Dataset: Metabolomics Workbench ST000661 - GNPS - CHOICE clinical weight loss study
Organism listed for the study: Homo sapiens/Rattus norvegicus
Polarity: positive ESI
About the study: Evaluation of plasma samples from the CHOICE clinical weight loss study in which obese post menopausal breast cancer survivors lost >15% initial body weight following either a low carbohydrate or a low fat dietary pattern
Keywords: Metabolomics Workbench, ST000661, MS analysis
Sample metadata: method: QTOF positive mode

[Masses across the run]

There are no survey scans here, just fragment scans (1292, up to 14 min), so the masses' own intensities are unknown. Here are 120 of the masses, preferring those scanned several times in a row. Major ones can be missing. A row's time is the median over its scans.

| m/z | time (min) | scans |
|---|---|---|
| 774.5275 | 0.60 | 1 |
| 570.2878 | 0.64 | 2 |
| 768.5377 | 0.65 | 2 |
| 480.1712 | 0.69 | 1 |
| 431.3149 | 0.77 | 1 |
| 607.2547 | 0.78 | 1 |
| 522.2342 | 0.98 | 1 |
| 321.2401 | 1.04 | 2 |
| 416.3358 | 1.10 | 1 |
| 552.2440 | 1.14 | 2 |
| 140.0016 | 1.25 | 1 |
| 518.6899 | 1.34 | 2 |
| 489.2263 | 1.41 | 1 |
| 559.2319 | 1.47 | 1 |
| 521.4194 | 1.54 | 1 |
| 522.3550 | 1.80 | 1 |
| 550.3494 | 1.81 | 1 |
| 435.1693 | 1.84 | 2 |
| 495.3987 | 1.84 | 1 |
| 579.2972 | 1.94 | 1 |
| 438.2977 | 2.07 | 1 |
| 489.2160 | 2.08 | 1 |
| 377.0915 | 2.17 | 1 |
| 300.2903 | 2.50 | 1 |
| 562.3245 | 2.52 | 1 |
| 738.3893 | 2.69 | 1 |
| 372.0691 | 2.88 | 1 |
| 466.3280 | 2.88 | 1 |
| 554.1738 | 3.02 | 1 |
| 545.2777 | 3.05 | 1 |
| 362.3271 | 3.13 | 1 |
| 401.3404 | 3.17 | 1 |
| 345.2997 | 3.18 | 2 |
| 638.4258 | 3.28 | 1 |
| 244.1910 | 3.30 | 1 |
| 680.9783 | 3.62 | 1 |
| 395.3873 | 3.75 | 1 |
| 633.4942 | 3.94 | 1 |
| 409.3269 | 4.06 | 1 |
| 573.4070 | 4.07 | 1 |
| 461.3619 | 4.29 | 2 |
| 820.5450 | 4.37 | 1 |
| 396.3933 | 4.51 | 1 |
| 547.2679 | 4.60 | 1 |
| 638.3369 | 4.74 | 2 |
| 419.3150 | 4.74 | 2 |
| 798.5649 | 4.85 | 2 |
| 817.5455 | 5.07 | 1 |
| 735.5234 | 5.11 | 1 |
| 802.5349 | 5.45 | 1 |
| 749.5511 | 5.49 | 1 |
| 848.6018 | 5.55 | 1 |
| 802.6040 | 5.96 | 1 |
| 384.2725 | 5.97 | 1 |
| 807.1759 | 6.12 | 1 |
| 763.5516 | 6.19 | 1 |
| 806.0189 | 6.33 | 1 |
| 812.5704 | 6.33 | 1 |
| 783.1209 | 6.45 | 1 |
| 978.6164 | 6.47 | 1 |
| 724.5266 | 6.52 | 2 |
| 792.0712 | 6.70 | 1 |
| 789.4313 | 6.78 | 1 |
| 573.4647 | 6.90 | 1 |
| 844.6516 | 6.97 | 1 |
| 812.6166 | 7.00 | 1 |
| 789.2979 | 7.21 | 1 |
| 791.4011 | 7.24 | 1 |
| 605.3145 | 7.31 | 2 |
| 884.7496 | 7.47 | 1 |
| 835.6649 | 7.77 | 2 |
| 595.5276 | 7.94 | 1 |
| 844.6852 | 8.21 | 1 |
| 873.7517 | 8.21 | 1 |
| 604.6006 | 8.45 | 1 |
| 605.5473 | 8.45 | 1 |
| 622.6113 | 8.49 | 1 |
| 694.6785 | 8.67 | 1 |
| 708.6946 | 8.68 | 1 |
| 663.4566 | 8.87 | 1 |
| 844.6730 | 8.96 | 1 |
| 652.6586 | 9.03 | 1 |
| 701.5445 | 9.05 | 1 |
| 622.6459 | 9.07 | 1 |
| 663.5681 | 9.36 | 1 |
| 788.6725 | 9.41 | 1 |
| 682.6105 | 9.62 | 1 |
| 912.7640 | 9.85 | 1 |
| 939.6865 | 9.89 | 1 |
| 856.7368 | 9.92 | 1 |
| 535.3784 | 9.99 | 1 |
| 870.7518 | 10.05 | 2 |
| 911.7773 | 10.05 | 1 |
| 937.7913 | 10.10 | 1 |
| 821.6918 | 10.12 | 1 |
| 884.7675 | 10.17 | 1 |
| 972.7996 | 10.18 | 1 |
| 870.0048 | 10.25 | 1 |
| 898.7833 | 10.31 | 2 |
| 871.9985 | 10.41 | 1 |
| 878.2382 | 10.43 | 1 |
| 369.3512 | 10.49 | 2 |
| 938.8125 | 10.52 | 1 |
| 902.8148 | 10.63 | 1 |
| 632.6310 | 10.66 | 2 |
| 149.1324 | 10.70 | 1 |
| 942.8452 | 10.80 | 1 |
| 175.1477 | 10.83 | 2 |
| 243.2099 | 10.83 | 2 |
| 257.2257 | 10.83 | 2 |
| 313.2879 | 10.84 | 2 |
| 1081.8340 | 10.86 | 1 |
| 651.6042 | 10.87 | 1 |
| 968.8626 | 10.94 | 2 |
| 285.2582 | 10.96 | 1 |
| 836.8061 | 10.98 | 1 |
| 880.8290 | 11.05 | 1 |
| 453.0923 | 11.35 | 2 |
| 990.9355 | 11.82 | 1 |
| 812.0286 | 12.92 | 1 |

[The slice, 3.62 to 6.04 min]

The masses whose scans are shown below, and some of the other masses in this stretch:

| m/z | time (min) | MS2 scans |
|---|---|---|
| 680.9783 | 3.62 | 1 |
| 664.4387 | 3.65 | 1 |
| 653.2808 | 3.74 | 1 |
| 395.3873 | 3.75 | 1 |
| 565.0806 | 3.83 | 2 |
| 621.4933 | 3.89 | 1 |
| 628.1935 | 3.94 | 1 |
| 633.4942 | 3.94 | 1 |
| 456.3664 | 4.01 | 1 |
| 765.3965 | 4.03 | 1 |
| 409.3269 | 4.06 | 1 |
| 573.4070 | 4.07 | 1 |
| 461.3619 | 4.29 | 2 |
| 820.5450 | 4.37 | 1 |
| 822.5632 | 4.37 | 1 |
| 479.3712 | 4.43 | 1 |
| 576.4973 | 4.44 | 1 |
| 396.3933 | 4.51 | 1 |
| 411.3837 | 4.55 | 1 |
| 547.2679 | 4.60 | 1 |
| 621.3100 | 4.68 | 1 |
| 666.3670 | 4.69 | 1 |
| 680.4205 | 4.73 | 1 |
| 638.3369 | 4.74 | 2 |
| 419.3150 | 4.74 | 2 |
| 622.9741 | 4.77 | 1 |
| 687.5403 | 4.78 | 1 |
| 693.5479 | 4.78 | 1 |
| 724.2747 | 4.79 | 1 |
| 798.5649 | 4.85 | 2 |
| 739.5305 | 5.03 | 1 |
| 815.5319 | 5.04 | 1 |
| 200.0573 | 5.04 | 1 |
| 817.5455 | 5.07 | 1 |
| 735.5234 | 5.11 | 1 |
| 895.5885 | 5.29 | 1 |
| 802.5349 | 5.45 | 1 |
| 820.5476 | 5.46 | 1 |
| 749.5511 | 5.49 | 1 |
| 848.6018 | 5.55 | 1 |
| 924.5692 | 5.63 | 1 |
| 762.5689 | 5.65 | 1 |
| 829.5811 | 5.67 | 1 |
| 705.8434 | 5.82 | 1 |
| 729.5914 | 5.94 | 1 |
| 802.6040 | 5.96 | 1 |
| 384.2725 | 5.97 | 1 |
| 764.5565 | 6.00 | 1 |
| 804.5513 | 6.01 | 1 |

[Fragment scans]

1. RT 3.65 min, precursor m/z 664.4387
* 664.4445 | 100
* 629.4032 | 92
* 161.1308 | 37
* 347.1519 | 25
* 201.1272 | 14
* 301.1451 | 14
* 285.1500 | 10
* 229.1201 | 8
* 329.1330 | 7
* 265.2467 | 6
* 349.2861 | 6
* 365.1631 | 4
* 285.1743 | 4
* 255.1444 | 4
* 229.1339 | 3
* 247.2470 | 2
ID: Neutral losses: H2O + NH3 to 629.4032. Tentative composition C37H62NO9+. (p = 0.64)

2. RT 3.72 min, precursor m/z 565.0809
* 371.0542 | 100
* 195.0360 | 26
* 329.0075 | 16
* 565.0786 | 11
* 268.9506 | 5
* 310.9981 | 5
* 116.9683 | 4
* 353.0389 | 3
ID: Ranked ion formulas (unconfirmed): C27H22N2O8PS+, score 0.13. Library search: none.

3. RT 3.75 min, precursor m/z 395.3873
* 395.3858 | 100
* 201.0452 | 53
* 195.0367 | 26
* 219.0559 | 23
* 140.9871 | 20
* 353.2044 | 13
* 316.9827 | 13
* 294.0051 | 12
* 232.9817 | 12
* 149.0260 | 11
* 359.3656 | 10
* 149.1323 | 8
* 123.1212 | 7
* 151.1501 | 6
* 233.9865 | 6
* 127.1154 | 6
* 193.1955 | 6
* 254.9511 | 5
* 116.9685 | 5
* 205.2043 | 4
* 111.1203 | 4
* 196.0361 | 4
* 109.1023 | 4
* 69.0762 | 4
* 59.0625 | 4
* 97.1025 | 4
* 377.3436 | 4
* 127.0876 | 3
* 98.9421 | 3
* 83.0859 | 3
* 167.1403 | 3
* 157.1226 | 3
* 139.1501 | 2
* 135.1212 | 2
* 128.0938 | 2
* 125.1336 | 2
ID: Neutral losses: 2 H2O to 359.3656. By mass alone: 149.1323 C11H17+, 127.0876 C6H11N2O+, 109.1023 C8H13+, 83.0859 C6H11+. Formula: undetermined. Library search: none.

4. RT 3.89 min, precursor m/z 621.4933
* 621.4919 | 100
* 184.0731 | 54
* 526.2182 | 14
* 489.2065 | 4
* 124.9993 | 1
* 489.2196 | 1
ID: SM 28:0;O2, C33H69N2O6P, [M+H]+; sphingomyelin by its class-specific fragments. Only the total of carbons and double bonds is known.

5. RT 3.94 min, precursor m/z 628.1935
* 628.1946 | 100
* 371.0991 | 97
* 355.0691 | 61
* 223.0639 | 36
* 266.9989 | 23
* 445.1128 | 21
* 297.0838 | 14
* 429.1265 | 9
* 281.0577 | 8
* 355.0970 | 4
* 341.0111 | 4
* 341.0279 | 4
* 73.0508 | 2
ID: Reads as siloxane background ion. (p = 0.95)

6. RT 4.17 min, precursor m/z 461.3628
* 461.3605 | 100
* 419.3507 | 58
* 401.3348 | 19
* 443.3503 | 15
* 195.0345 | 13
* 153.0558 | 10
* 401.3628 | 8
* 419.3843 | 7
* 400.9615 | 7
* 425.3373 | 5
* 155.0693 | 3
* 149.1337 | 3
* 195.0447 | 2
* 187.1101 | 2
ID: Ion formula C29H49O4+; adduct and structure open. A better scan would help confirm this. (p = 0.94)

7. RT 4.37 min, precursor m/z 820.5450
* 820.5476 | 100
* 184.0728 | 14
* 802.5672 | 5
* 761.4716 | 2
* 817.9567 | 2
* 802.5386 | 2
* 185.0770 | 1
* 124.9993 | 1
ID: Neutral losses: H2O to 802.5386, C3H9N to 761.4716. Probably PC 38:7;O, C46H78NO9P, as [M+H]+. (p = 0.71)

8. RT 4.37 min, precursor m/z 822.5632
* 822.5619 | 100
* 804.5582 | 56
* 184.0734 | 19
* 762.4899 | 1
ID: Neutral losses: H2O to 804.5582. Probably PC 38:6;O, C46H80NO9P, as [M+H]+. (p = 0.83)

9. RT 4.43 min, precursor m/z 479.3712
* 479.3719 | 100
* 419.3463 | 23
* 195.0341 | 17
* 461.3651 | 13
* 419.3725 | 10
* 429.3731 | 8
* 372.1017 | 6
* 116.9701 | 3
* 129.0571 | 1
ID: Tentative composition C29H51O5+. A better scan would help confirm this.

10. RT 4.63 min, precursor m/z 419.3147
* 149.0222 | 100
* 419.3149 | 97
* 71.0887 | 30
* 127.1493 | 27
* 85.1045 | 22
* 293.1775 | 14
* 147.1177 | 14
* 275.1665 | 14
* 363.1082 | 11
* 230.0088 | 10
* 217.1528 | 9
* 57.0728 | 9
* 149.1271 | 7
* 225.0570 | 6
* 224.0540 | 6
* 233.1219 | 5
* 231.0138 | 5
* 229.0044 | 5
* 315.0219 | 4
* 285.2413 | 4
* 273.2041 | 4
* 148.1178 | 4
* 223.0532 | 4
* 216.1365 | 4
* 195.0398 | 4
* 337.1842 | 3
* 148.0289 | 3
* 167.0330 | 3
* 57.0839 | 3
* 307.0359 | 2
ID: Ion formula C26H43O4+; adduct and structure open. A better scan would help confirm this.

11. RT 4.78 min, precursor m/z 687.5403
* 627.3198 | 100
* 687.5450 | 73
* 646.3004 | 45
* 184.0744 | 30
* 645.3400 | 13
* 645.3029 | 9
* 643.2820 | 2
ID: Tentative composition C38H76N2O6P+. A better scan would help confirm this. Some main peaks are unassigned, so the spectrum may be mixed.

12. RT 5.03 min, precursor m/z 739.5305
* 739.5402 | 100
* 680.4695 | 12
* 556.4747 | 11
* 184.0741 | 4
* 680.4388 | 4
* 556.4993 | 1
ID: Tentative composition C39H77N2NaO7P+. (p = 0.53)

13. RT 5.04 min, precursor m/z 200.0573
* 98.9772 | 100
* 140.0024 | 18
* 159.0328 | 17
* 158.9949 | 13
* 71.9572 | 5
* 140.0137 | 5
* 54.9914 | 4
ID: Reads as calcium adduct ion (CaC7H14NO3+). (p = 0.58)

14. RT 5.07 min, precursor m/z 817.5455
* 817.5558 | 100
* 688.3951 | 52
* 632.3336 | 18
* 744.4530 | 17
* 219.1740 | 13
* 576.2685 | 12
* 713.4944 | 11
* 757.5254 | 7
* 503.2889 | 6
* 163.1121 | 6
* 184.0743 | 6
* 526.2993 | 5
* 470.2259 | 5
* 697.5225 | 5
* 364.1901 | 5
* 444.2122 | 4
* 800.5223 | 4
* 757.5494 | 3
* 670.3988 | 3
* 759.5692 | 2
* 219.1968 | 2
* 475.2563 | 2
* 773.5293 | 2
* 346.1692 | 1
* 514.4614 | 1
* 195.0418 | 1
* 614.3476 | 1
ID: Neutral losses: C2H4O2 to 757.5254. Tentative composition C46H78N2O8P+. This ion alone may not settle the call. (p = 0.62)

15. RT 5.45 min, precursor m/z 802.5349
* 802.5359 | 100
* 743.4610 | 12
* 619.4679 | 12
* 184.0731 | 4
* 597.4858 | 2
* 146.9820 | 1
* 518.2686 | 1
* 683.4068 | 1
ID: Neutral losses: C3H9N to 743.4610. Probably PC 36:5, C44H78NO8P, as [M+Na]+. (p = 0.86)

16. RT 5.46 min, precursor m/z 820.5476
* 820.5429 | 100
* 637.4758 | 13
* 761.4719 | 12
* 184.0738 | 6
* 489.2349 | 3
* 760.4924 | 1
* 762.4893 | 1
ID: Ion C44H80NNaO9P+, likely [M+Na]+ of C44H80NO9P; structure open. (p = 0.85) Likely class: Glycerophospholipids. A better scan would help confirm this.

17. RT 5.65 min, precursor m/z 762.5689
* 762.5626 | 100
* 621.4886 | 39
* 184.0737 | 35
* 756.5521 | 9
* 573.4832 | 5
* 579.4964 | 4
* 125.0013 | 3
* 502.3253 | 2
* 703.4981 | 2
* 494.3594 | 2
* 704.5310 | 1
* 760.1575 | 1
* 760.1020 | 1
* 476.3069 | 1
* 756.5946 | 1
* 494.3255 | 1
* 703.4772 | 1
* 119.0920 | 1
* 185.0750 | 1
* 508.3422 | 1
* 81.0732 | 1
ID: A weak lead: PS O-35:1, C41H80NO9P, [M+H]+. (p = 0.62)

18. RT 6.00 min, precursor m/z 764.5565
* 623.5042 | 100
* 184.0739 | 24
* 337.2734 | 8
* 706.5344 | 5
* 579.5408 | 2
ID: Probably PC O-36:6, C44H78NO7P, as [M+H]+. A better scan would help confirm this. (p = 0.70)

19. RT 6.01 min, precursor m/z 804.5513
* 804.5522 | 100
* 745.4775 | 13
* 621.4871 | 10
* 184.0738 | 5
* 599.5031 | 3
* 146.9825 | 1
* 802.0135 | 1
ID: Neutral losses: C3H9N to 745.4775. Ion C44H80NNaO8P+, likely [M+Na]+ of C44H80NO8P; structure open. (p = 0.74)

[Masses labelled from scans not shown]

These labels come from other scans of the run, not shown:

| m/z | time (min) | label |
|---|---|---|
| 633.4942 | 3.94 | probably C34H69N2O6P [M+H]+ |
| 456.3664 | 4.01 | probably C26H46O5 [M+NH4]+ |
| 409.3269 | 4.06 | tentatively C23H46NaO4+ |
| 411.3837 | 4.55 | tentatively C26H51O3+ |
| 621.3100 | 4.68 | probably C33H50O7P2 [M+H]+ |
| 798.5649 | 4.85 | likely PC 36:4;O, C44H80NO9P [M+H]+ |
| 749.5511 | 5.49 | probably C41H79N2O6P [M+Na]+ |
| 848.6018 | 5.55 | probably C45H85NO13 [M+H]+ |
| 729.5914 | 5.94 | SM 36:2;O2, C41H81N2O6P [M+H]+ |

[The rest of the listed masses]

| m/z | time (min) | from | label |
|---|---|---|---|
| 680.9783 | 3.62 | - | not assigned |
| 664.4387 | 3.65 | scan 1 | tentatively C37H62NO9+ |
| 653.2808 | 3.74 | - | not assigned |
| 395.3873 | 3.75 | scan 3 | not assigned |
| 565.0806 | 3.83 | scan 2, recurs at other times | not assigned (perhaps background, or a peak's tail) |
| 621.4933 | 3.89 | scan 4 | SM 28:0;O2, C33H69N2O6P [M+H]+ |
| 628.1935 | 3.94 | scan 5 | probably a siloxane background ion |
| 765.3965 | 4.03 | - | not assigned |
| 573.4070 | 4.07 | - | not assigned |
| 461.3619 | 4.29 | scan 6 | probably C29H49O4+ |
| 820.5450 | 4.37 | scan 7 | likely PC 38:7;O, C46H78NO9P [M+H]+ |
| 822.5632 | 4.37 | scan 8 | likely PC 38:6;O, C46H80NO9P [M+H]+ |
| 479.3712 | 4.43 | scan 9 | tentatively C29H51O5+ |
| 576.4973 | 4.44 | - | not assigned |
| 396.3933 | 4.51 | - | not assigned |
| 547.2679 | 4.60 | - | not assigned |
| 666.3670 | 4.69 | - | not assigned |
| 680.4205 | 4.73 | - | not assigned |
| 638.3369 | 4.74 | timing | probably [M+NH4]+ of the molecule that gives 621.3100 (C33H50O7P2) |
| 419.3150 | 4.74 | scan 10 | probably C26H43O4+ |
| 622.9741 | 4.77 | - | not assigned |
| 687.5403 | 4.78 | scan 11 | tentatively C38H76N2O6P+ (the spectrum may be mixed) |
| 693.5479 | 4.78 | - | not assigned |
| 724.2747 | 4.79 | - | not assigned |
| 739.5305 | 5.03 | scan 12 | tentatively C39H77N2NaO7P+ |
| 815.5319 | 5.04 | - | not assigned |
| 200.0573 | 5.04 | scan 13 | probably a calcium adduct ion |
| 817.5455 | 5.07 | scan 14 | tentatively C46H78N2O8P+ |
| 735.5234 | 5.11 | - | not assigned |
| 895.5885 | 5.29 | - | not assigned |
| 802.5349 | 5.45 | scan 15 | likely PC 36:5, C44H78NO8P [M+Na]+ |
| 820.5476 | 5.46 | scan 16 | probably C44H80NO9P [M+Na]+ |
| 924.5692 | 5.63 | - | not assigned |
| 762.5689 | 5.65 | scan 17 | tentatively PS O-35:1, C41H80NO9P [M+H]+ |
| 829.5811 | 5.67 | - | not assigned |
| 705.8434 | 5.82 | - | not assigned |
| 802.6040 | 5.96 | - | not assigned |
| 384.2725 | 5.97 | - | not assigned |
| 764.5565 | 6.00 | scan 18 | likely PC O-36:6, C44H78NO7P [M+H]+ |
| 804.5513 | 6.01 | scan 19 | probably C44H80NO8P [M+Na]+ |

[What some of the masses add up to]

- At 4.68 min, 2 masses probably come from one molecule, C33H50O7P2: 621.3100 [M+H]+ and 638.3369 [M+NH4]+.